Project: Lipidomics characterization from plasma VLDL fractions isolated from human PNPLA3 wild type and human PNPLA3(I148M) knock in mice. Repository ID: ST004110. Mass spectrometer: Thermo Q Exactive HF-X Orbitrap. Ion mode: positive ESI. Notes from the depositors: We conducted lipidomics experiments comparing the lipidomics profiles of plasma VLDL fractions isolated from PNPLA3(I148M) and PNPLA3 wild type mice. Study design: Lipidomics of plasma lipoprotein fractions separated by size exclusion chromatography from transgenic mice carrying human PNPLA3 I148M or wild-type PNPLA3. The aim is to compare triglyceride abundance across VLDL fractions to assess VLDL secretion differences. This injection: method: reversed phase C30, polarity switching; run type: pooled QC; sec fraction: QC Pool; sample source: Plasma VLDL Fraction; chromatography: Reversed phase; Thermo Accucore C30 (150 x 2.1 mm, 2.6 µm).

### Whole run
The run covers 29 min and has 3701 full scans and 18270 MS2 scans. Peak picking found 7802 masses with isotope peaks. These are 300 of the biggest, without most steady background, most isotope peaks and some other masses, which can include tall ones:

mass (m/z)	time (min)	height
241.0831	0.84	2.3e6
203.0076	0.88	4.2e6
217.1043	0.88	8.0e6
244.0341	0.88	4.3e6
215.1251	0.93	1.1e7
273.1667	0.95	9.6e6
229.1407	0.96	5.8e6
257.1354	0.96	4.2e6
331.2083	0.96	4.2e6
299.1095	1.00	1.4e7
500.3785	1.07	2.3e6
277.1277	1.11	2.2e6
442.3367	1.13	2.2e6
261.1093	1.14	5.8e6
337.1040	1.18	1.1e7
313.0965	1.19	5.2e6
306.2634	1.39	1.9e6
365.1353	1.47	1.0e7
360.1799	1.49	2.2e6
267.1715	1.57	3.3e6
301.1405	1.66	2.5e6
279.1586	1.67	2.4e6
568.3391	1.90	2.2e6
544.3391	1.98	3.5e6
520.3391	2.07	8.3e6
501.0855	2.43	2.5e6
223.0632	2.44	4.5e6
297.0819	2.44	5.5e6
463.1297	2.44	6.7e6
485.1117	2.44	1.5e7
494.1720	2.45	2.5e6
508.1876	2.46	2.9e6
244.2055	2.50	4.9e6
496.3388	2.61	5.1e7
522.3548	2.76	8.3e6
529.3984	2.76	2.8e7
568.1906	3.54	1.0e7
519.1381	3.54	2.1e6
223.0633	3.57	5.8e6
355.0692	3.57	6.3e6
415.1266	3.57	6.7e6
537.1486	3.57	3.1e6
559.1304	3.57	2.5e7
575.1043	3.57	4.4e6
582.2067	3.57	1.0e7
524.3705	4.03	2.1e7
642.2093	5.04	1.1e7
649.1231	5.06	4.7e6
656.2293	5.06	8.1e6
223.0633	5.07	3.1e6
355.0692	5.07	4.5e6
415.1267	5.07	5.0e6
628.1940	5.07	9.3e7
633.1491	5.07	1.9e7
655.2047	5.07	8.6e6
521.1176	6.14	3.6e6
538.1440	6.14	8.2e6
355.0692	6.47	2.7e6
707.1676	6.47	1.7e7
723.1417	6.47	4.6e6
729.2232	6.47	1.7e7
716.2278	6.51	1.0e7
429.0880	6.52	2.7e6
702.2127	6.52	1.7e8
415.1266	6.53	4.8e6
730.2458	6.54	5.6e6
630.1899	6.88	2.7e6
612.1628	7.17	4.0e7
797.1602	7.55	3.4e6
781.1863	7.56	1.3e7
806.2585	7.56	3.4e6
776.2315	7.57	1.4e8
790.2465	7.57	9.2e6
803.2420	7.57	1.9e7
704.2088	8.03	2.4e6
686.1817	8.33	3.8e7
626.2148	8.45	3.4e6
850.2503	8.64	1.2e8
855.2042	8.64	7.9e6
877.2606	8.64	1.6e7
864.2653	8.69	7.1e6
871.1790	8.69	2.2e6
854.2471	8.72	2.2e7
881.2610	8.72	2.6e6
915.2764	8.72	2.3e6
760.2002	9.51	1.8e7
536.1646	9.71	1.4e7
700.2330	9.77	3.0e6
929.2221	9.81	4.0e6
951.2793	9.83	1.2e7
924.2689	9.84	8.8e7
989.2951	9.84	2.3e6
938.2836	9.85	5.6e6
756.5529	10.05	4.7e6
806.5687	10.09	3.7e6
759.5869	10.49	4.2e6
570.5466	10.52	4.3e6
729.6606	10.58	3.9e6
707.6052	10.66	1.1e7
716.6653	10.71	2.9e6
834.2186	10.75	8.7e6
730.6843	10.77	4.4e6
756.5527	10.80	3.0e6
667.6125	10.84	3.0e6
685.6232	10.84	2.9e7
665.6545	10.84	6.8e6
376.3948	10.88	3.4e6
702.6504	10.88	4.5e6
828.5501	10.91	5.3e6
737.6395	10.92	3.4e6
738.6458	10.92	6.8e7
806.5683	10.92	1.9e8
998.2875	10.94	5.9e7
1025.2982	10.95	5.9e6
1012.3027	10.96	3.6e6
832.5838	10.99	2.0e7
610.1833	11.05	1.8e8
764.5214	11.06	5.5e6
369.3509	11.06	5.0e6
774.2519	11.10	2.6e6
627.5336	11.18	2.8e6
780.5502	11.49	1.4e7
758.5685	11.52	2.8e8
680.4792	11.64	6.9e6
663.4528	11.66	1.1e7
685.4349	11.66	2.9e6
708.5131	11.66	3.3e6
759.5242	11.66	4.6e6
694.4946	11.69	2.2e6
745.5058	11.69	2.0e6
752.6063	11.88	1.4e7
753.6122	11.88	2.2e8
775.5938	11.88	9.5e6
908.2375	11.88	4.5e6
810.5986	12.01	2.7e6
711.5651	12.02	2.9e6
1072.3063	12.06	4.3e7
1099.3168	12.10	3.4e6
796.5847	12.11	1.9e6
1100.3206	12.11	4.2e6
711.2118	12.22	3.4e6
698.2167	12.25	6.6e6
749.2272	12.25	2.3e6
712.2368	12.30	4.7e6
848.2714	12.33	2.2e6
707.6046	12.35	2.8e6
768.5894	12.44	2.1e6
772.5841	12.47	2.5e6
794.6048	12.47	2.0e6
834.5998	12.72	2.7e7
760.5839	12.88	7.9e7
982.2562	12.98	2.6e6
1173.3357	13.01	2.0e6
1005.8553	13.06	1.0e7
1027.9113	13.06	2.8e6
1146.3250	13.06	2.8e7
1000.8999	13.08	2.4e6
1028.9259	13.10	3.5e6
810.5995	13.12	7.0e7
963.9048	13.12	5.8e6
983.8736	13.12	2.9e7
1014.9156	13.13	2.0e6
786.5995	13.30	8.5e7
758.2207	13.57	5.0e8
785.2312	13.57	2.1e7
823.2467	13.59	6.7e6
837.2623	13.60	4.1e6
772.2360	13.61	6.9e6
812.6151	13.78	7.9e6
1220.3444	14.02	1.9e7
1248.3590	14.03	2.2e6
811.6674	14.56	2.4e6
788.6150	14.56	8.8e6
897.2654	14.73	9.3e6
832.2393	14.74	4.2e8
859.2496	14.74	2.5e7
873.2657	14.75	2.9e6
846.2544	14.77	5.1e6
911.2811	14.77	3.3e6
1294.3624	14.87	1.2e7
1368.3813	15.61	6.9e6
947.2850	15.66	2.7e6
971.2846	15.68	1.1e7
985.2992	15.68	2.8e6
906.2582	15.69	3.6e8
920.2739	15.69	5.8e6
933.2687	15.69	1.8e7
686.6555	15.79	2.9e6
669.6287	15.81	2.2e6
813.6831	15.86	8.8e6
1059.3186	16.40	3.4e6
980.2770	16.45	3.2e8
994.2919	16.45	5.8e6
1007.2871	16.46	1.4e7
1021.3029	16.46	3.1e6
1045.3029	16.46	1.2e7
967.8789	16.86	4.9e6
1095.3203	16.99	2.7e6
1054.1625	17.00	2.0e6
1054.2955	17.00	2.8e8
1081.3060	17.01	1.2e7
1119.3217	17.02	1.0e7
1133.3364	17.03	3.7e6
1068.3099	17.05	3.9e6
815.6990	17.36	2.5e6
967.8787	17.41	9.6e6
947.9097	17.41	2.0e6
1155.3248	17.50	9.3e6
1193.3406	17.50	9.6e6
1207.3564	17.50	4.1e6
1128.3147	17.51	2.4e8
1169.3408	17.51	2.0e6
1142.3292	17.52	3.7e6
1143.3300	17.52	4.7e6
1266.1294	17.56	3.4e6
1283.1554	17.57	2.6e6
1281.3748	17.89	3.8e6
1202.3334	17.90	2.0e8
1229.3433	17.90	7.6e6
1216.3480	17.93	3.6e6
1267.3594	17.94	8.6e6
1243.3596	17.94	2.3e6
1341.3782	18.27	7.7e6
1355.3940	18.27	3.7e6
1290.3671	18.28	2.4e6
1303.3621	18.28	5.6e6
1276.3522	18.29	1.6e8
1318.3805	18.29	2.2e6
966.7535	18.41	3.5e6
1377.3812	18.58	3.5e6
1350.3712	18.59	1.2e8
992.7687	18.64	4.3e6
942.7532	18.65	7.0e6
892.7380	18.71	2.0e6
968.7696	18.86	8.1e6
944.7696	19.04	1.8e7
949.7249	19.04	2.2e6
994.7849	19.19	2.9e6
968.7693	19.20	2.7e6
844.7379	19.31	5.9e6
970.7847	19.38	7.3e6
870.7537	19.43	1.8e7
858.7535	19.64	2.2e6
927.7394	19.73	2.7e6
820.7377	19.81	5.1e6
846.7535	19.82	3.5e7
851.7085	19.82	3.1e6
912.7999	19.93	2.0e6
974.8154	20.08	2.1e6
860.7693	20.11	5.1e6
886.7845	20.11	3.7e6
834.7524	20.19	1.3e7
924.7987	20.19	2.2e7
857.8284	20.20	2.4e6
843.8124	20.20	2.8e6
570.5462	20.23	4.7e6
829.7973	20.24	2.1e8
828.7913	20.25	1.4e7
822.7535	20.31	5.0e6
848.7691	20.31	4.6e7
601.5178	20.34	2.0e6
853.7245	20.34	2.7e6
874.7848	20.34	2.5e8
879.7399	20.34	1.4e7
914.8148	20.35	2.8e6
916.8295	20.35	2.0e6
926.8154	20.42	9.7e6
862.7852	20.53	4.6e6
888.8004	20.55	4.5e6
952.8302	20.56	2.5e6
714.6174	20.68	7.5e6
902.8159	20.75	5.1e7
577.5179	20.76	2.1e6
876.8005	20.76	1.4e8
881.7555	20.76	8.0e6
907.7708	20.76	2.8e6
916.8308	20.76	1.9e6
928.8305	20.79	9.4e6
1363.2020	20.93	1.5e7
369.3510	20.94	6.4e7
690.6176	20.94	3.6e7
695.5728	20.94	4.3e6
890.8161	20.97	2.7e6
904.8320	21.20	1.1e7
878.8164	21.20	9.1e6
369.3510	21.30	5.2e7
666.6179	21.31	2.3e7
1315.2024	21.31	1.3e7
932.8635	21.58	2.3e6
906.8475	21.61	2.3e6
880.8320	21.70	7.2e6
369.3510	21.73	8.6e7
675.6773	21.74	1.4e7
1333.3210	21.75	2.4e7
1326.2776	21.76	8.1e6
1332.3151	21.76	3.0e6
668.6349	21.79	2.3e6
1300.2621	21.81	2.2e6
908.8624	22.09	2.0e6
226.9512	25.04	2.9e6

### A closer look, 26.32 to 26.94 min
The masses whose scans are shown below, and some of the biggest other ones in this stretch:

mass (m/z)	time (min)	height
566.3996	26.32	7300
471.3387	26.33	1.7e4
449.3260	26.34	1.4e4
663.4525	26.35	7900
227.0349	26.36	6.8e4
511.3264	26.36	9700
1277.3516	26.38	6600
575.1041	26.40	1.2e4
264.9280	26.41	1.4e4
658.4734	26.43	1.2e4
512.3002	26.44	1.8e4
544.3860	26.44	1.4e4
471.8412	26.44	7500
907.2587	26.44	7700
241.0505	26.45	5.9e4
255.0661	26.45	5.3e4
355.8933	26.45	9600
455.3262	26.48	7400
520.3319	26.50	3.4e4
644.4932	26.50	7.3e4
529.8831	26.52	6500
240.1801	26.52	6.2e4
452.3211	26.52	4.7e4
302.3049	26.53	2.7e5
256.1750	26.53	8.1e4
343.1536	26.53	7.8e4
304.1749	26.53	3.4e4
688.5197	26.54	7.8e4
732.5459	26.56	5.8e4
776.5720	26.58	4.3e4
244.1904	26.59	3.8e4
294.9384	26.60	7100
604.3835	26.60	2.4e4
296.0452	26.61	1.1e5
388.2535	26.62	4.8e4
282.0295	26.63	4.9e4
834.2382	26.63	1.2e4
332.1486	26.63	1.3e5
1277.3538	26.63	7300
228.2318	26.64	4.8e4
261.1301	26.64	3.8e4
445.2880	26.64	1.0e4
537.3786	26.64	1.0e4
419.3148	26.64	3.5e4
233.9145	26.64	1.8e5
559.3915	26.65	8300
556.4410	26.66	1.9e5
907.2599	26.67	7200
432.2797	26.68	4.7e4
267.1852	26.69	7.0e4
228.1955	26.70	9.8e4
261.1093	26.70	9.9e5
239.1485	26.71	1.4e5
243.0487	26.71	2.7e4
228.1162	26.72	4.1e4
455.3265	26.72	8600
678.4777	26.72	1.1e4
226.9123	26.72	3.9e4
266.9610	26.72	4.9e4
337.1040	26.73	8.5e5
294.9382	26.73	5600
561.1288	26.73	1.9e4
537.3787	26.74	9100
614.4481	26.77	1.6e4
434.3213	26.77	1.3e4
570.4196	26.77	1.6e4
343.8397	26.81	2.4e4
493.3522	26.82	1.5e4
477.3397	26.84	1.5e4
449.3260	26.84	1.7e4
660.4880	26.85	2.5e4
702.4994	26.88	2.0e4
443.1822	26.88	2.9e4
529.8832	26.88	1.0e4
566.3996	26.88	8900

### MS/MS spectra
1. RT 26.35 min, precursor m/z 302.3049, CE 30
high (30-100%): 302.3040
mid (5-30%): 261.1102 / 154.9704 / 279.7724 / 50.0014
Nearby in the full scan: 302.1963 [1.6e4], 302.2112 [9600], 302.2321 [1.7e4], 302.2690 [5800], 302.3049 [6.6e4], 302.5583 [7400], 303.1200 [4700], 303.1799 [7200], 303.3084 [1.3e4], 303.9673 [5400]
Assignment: Ion formula probably C18H40NO2+.

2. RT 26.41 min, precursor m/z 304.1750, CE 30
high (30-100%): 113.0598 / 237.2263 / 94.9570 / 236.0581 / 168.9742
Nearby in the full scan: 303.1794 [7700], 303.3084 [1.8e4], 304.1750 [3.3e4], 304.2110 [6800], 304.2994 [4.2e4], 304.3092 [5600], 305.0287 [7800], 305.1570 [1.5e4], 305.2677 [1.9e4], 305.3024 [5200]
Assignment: [M+NH4]+ of C14H22O6; best candidate, uncertain: C=C(C)C(=O)OCCOCCOCCOC(=O)C(=C)C. The spectrum may be mixed.

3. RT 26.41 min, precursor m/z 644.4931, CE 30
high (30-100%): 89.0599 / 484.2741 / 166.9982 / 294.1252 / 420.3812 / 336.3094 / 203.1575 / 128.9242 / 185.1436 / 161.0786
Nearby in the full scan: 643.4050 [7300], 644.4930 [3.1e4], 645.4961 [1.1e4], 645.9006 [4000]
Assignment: Ion formula probably C32H70NO11+. A better scan would help confirm this. Some main peaks are unassigned, so the spectrum may be mixed.

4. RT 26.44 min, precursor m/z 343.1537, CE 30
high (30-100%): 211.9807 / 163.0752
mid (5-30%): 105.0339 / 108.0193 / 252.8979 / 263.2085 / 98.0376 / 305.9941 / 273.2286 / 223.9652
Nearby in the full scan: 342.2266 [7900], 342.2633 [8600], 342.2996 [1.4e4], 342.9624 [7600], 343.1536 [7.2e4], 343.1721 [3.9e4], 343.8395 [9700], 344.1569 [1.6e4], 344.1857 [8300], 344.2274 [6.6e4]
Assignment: Ion formula probably C20H23O5+. Some main peaks are unassigned, so the spectrum may be mixed.

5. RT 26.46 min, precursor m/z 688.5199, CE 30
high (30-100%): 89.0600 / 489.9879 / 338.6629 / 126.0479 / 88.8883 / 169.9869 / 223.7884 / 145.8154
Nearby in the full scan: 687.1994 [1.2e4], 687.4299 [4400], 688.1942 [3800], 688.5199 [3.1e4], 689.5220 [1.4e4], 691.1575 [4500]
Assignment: Likely inorganic or metal-containing ion. Estimated probability 0.65.

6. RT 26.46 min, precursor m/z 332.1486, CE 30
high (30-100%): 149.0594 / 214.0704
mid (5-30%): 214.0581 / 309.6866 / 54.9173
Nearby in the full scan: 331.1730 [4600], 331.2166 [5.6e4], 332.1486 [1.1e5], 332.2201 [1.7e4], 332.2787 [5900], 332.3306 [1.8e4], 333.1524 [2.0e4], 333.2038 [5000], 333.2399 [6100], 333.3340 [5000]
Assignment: Ion formula C18H22NO5+; adduct and structure open. Estimated probability 0.91.
Peak formulas, by exact mass:
- 214.0704 C9H12NO5+
- 149.0594 C9H9O2+

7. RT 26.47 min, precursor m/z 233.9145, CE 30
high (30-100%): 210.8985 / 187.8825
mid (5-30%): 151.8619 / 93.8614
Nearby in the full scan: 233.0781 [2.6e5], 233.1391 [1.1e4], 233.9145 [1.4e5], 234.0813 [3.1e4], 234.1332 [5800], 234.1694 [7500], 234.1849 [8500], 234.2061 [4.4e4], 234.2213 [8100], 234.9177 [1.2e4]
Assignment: Likely inorganic or metal-containing ion. Estimated probability 0.80.

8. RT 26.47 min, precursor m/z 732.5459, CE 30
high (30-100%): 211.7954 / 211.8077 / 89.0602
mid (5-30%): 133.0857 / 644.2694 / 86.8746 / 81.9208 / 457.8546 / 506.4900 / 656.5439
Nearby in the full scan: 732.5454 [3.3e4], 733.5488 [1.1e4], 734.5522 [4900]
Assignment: Ion formula probably C36H78NO13+. Some main peaks are unassigned, so the spectrum may be mixed.

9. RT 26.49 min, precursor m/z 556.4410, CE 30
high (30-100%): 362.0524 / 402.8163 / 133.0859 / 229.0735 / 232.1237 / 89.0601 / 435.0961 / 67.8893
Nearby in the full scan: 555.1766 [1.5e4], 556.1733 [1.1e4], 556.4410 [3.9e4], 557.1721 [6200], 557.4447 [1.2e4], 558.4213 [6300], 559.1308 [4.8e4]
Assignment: Ion formula probably C28H62NO9+. Some main peaks are unassigned, so the spectrum may be mixed.

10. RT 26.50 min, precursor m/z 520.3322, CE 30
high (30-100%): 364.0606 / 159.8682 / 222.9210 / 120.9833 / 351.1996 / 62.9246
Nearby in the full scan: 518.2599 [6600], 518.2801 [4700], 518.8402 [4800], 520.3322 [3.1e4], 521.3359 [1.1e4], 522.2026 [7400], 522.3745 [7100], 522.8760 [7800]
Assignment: Ion formula probably C22H50NO12+. A better scan would help confirm this. Some main peaks are unassigned, so the spectrum may be mixed.

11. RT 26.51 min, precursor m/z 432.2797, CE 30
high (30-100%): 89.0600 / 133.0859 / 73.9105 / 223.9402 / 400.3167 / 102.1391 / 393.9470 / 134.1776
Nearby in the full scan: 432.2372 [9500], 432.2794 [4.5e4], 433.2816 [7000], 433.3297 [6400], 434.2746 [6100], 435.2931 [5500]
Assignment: Ion formula probably C18H42NO10+. Some main peaks are unassigned, so the spectrum may be mixed.

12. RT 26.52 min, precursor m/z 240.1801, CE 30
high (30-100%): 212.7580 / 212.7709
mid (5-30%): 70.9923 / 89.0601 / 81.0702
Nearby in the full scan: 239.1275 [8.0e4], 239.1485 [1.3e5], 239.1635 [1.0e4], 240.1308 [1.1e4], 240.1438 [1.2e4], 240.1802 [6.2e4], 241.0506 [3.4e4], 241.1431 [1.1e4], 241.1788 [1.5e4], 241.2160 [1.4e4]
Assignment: Small ions: 81.0702 C6H9+. No formula scored well. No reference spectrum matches. The spectrum may be mixed.

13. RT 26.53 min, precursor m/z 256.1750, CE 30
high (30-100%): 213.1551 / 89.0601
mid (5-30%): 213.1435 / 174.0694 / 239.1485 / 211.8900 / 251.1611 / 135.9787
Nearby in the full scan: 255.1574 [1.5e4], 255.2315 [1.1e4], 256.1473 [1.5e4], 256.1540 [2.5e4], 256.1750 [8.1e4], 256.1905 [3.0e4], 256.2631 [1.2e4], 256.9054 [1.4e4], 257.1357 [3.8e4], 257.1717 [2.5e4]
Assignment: Ion formula C10H26NO6+; adduct and structure open. Another ion of the same compound would help confirm this. The spectrum may be mixed.

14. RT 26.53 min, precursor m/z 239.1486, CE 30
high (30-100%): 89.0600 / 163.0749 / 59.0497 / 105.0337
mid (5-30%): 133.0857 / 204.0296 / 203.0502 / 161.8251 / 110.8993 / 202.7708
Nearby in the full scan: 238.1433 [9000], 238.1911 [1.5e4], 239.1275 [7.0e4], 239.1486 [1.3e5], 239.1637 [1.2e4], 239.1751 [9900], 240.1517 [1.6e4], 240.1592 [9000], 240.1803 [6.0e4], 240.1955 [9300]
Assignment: Likely formula C10H22O6 ([M+H]+, ion C10H23O6+). Estimated probability 0.96. Class: Organooxygen compounds.
Peak formulas, by exact mass:
- 133.0857 C6H13O3+
- 105.0337 C7H5O+
- 89.0600 C4H9O2+
- 59.0497 C3H7O+

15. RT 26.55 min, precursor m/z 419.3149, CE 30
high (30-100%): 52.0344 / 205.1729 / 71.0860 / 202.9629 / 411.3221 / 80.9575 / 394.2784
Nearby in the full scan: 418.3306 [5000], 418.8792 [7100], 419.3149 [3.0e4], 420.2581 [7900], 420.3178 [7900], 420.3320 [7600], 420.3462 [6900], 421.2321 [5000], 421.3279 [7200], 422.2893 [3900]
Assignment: Ion formula probably C26H43O4+. Some main peaks are unassigned, so the spectrum may be mixed.

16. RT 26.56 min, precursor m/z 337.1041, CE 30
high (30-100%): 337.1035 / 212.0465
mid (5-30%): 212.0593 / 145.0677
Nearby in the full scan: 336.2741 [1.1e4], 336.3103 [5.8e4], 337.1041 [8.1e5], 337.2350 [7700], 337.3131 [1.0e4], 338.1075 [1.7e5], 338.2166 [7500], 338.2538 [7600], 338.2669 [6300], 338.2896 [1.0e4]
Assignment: Ion formula C18H18NaO5+; adduct and structure open. Another ion of the same compound would help confirm this. Estimated probability 0.91.
Peak formulas, by exact mass:
- 337.1035 C18H18NaO5+ (precursor)
- 212.0465 C13H8O3+•

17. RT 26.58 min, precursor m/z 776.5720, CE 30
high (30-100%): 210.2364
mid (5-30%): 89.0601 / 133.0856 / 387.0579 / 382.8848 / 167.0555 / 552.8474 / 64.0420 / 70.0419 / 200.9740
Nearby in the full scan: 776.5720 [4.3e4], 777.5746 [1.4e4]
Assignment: Small ions: 133.0856 C6H13O3+, 89.0601 C4H9O2+. Commonly read as 89.0601 (polyethylene glycol unit), though other structures fit. No formula scored well. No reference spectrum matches.

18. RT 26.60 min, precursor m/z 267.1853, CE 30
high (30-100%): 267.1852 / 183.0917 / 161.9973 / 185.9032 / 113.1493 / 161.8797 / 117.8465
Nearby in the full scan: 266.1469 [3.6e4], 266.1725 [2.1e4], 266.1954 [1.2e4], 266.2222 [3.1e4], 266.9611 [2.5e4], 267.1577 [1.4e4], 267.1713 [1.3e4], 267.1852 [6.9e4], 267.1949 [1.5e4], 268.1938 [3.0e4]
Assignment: Ion formula probably C18H23N2+. A better scan would help confirm this. Some main peaks are unassigned, so the spectrum may be mixed. The spectrum may be mixed.

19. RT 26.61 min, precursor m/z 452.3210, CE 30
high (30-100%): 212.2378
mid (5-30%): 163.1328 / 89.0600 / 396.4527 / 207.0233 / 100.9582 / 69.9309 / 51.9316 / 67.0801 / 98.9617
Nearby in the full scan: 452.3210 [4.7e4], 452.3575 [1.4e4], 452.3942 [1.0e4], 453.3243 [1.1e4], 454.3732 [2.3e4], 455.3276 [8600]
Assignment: Ranked ion formulas (unconfirmed): C22H46NO8+, score 0.74. Top candidate: [M+NH4]+ of C22H42O8. Assuming C22H46NO8+: peaks explained: 212.2378 C14H30N+, 163.1328 C8H19O3+, 89.0600 C4H9O2+. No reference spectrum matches.

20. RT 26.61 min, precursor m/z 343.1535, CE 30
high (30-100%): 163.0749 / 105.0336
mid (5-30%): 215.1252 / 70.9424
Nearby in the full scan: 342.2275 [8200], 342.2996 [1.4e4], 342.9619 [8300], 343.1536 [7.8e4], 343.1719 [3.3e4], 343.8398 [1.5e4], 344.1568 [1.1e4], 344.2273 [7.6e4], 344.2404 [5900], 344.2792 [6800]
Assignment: [M+H]+ of C20H22O5; best candidate, uncertain: Di(propylene glycol) dibenzoate, CC(COCC(C)OC(=O)c1ccccc1)OC(=O)c1ccccc1. Estimated probability 0.60. Class: Benzene and substituted derivatives.
Peak formulas, by exact mass:
- 163.0749 C10H11O2+
- 105.0336 C7H5O+
Chance of each structure for C20H22O5 [M+H]+:
- Di(propylene glycol) dibenzoate, CC(COCC(C)OC(=O)c1ccccc1)OC(=O)c1ccccc1, p=60%
- 2-(2-benzoyloxypropoxy)propyl benzoate, CC(COC(=O)c1ccccc1)OCC(C)OC(=O)c1ccccc1, p=9%
- 3-(3-benzoyloxypropoxy)propyl benzoate, O=C(OCCCOCCCOC(=O)c1ccccc1)c1ccccc1, p=9%
- something else, p=22%

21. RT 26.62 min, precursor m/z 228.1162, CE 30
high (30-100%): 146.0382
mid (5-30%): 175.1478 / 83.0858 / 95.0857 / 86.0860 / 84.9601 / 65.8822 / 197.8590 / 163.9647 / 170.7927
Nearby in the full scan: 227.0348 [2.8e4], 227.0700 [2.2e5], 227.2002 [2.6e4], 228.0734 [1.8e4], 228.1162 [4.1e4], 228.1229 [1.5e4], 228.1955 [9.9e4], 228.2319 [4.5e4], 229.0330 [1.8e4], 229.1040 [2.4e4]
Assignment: Small ions: 95.0857 C7H11+, 83.0858 C6H11+. Ranked ion formulas (unconfirmed): C10H18N3OS+, score 0.10. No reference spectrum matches. The spectrum may be mixed.

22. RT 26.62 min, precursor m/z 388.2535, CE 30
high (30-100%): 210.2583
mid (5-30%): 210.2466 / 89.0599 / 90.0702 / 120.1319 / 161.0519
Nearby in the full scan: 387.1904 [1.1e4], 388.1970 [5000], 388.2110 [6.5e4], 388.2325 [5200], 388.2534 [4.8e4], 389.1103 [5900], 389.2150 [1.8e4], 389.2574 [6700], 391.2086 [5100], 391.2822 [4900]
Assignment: Ion formula probably C16H38NO9+. A better scan would help confirm this. Some main peaks are unassigned, so the spectrum may be mixed. The spectrum may be mixed.

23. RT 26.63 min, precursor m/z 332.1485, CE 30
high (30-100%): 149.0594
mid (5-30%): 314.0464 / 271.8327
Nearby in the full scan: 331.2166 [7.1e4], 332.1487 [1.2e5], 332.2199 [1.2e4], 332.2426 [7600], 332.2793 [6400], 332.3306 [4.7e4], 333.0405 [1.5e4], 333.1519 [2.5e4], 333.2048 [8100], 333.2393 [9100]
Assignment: Ion formula C18H22NO5+; adduct and structure open. Estimated probability 0.93.
Peak formulas, by exact mass:
- 149.0594 C9H9O2+

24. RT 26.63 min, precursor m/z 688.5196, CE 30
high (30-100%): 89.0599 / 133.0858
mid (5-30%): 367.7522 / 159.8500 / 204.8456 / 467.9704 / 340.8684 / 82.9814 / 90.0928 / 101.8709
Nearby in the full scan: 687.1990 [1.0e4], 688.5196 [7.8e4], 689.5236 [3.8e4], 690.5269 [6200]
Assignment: Ion formula probably C34H74NO12+.

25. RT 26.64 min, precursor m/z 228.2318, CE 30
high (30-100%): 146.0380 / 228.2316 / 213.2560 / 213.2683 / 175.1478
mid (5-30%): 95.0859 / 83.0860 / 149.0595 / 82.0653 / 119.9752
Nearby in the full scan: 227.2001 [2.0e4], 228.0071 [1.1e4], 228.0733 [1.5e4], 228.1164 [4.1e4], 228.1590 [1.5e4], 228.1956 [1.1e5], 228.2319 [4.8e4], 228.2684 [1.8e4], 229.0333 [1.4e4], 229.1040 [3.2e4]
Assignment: Ion formula probably C14H30NO+. The call may need more than this one scan. Some main peaks are unassigned, so the spectrum may be mixed. The spectrum may be mixed.

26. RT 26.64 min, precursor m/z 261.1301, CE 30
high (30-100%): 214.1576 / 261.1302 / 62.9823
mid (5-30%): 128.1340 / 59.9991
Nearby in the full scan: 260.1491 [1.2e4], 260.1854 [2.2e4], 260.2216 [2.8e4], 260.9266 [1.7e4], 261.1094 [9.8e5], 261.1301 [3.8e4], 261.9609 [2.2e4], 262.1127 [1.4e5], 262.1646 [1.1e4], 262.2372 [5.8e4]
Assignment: Ion formula probably C10H22NaO6+. Another ion of the same compound would help confirm this. The spectrum may be mixed.

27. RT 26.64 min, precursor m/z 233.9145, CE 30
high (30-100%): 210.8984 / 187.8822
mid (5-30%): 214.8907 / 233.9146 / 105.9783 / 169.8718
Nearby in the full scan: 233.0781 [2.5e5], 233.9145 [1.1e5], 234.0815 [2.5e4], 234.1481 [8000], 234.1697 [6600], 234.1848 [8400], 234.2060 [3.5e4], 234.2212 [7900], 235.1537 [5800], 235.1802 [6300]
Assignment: Likely inorganic or metal-containing ion. Estimated probability 0.80.

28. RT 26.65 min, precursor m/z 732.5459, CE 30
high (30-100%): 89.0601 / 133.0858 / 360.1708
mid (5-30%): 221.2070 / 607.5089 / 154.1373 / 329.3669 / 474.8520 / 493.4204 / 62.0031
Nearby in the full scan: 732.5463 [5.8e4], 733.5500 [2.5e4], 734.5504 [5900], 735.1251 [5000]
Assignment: Ion formula probably C36H78NO13+.

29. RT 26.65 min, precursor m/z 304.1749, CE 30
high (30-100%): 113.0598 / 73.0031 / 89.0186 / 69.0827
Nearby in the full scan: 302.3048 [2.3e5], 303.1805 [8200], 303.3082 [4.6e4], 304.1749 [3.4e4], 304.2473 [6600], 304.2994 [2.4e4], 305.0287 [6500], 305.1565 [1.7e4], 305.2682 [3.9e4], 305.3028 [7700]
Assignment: [M+NH4]+ of C14H22O6; best candidate, uncertain: C=C(C)C(=O)OCCOCCOCCOC(=O)C(=C)C. Some main peaks are unassigned, so the spectrum may be mixed. The spectrum may be mixed.

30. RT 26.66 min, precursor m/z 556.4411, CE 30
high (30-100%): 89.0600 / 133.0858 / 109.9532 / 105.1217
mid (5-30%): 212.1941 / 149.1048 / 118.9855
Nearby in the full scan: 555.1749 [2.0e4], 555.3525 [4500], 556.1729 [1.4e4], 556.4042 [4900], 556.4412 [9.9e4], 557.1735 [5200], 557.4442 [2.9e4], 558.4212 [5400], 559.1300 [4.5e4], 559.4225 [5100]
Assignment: Ion formula probably C28H62NO9+. Estimated probability 0.86.
Peak formulas, by exact mass:
- 133.0858 C6H13O3+
- 89.0600 C4H9O2+

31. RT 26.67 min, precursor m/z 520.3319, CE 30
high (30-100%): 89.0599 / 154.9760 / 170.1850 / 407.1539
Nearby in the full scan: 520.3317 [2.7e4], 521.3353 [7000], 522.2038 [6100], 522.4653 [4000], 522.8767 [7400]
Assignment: [M+NH4]+ of C22H46O12; best candidate, uncertain: undecaethylene glycol, OCCOCCOCCOCCOCCOCCOCCOCCOCCOCCOCCO. Some main peaks are unassigned, so the spectrum may be mixed.

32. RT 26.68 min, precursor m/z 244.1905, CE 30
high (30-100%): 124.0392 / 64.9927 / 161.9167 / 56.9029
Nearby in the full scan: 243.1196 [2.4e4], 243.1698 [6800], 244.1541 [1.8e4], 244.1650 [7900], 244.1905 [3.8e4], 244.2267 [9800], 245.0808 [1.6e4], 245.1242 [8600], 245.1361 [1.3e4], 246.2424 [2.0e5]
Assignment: Ion formula C13H26NO3+; adduct and structure open. A better scan would help confirm this. Some main peaks are unassigned, so the spectrum may be mixed. The spectrum may be mixed.

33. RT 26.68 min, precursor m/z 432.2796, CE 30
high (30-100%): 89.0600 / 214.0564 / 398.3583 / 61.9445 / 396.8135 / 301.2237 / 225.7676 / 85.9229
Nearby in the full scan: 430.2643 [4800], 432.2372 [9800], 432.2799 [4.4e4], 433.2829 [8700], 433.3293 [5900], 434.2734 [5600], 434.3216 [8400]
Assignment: Ion formula probably C18H42NO10+. A better scan would help confirm this. Some main peaks are unassigned, so the spectrum may be mixed.

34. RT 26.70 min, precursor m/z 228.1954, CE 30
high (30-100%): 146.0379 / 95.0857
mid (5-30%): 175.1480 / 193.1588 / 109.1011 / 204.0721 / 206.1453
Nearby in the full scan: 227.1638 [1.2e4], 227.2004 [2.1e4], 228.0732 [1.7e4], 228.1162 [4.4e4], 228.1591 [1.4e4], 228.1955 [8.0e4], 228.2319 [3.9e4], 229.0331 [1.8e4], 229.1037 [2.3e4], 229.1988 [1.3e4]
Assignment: Ion formula C13H26NO2+; adduct and structure open. The spectrum may be mixed.

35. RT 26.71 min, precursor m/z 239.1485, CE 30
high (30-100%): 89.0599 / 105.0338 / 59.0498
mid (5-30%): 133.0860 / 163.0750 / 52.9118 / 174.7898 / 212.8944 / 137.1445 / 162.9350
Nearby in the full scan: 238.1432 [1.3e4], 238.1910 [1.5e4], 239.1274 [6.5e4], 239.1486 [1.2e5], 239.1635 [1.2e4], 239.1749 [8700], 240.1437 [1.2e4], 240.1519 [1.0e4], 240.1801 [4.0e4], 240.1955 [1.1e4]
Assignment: Likely formula C10H22O6 ([M+H]+, ion C10H23O6+). Estimated probability 0.95. Class: Organooxygen compounds.
Peak formulas, by exact mass:
- 133.0860 C6H13O3+
- 105.0338 C7H5O+
- 89.0599 C4H9O2+
- 59.0498 C3H7O+

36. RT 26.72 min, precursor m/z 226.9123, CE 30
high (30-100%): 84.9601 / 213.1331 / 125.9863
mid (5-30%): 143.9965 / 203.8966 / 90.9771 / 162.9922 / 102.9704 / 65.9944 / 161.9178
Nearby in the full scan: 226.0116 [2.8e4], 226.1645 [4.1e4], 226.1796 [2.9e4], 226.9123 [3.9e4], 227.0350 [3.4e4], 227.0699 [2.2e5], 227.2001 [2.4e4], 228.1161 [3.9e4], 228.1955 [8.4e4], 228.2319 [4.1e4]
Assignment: Likely inorganic or metal-containing ion. Estimated probability 0.80. The spectrum may be mixed.

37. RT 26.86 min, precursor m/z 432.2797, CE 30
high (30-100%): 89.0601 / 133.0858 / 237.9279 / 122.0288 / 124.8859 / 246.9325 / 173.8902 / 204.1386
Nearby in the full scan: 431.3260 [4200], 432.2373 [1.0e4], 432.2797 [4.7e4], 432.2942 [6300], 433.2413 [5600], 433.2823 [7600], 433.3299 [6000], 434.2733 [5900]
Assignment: Ion formula probably C18H42NO10+. Some main peaks are unassigned, so the spectrum may be mixed.

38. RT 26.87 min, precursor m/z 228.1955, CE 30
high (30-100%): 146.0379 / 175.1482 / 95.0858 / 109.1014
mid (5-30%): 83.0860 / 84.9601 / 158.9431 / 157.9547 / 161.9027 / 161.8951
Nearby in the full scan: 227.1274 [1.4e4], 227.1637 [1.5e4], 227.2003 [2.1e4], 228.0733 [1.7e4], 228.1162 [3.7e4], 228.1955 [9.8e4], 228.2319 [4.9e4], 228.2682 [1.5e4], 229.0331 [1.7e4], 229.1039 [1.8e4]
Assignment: Ion formula C13H26NO2+; adduct and structure open. The spectrum may be mixed.

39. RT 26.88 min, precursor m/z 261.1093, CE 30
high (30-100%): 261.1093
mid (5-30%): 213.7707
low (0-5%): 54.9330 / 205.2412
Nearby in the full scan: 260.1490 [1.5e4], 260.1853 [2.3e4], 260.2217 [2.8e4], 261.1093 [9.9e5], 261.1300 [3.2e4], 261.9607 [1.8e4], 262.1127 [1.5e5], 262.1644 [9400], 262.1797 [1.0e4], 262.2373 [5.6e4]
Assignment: Ion formula C13H18NaO4+; adduct and structure open. Another ion of the same compound would help confirm this.

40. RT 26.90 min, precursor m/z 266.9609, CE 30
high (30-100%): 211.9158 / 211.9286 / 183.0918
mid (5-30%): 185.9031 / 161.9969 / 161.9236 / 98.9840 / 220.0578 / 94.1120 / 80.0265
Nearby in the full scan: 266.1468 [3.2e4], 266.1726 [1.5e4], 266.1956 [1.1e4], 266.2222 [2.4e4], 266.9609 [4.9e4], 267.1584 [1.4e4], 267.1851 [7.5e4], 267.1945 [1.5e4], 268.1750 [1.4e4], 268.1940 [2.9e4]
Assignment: Likely inorganic or metal-containing ion. Estimated probability 0.65. The spectrum may be mixed.

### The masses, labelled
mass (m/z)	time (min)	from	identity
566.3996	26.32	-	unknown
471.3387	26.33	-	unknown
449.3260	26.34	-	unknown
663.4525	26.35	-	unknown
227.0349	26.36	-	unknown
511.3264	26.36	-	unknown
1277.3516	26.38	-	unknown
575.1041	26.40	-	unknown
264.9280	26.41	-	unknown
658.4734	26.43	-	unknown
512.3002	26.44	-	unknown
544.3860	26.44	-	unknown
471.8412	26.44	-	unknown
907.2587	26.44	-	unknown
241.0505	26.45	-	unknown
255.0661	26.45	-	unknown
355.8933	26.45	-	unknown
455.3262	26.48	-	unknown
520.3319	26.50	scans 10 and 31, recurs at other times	tentatively undecaethylene glycol, C22H46O12 [M+NH4]+ (the spectrum may be mixed), usually a lab contaminant (perhaps background, or a peak's tail)
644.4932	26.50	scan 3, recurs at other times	tentatively C32H70NO11+ (the spectrum may be mixed) (perhaps background, or a peak's tail)
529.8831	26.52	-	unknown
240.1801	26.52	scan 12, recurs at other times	unknown (perhaps background, or a peak's tail)
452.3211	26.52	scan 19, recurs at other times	unknown (perhaps background, or a peak's tail)
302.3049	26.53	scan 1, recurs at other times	tentatively C18H40NO2+ (perhaps background, or a peak's tail)
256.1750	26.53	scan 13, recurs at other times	probably C10H26NO6+ (the spectrum may be mixed) (perhaps background, or a peak's tail)
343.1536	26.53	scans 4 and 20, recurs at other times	tentatively Di(propylene glycol) dibenzoate, C20H22O5 [M+H]+, usually a lab contaminant (perhaps background, or a peak's tail)
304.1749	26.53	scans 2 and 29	tentatively C=C(C)C(=O)OCCOCCOCCOC(=O)C(=C)C, C14H22O6 [M+NH4]+ (the spectrum may be mixed), usually a lab contaminant
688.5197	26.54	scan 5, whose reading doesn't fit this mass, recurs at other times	unknown (perhaps background, or a peak's tail)
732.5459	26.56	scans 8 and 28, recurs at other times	tentatively C36H78NO13+ (the spectrum may be mixed) (perhaps background, or a peak's tail)
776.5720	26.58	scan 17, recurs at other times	unknown (perhaps background, or a peak's tail)
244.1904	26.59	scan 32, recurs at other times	probably C13H26NO3+ (the spectrum may be mixed) (perhaps background, or a peak's tail)
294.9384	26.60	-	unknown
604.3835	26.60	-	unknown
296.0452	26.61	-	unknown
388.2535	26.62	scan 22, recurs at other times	tentatively C16H38NO9+ (the spectrum may be mixed) (perhaps background, or a peak's tail)
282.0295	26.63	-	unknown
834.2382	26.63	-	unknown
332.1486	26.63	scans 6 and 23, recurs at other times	C18H22NO5+ (perhaps background, or a peak's tail)
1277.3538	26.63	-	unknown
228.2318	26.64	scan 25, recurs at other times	tentatively C14H30NO+ (the spectrum may be mixed) (perhaps background, or a peak's tail)
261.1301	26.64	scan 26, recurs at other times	tentatively C10H22NaO6+ (the spectrum may be mixed) (perhaps background, or a peak's tail)
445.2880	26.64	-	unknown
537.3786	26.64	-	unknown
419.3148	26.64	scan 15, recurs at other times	tentatively C26H43O4+ (the spectrum may be mixed) (perhaps background, or a peak's tail)
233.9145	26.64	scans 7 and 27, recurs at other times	probably an inorganic or metal-containing ion (perhaps background, or a peak's tail)
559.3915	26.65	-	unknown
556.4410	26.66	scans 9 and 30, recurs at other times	tentatively C28H62NO9+ (the spectrum may be mixed) (perhaps background, or a peak's tail)
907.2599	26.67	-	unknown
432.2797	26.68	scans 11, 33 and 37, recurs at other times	tentatively C18H42NO10+ (the spectrum may be mixed) (perhaps background, or a peak's tail)
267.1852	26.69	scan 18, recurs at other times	tentatively C18H23N2+ (the spectrum may be mixed) (perhaps background, or a peak's tail)
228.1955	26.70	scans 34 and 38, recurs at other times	probably C13H26NO2+ (the spectrum may be mixed) (perhaps background, or a peak's tail)
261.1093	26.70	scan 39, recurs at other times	probably C13H18NaO4+ (perhaps background, or a peak's tail)
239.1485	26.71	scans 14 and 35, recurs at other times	probably C10H22O6 [M+H]+ (perhaps background, or a peak's tail)
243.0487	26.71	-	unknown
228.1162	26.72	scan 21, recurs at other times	unknown (perhaps background, or a peak's tail)
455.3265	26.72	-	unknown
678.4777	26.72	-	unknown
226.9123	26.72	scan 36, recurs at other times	probably an inorganic or metal-containing ion (perhaps background, or a peak's tail)
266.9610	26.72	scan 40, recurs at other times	probably an inorganic or metal-containing ion (perhaps background, or a peak's tail)
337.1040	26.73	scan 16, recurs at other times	probably C18H18NaO5+ (perhaps background, or a peak's tail)
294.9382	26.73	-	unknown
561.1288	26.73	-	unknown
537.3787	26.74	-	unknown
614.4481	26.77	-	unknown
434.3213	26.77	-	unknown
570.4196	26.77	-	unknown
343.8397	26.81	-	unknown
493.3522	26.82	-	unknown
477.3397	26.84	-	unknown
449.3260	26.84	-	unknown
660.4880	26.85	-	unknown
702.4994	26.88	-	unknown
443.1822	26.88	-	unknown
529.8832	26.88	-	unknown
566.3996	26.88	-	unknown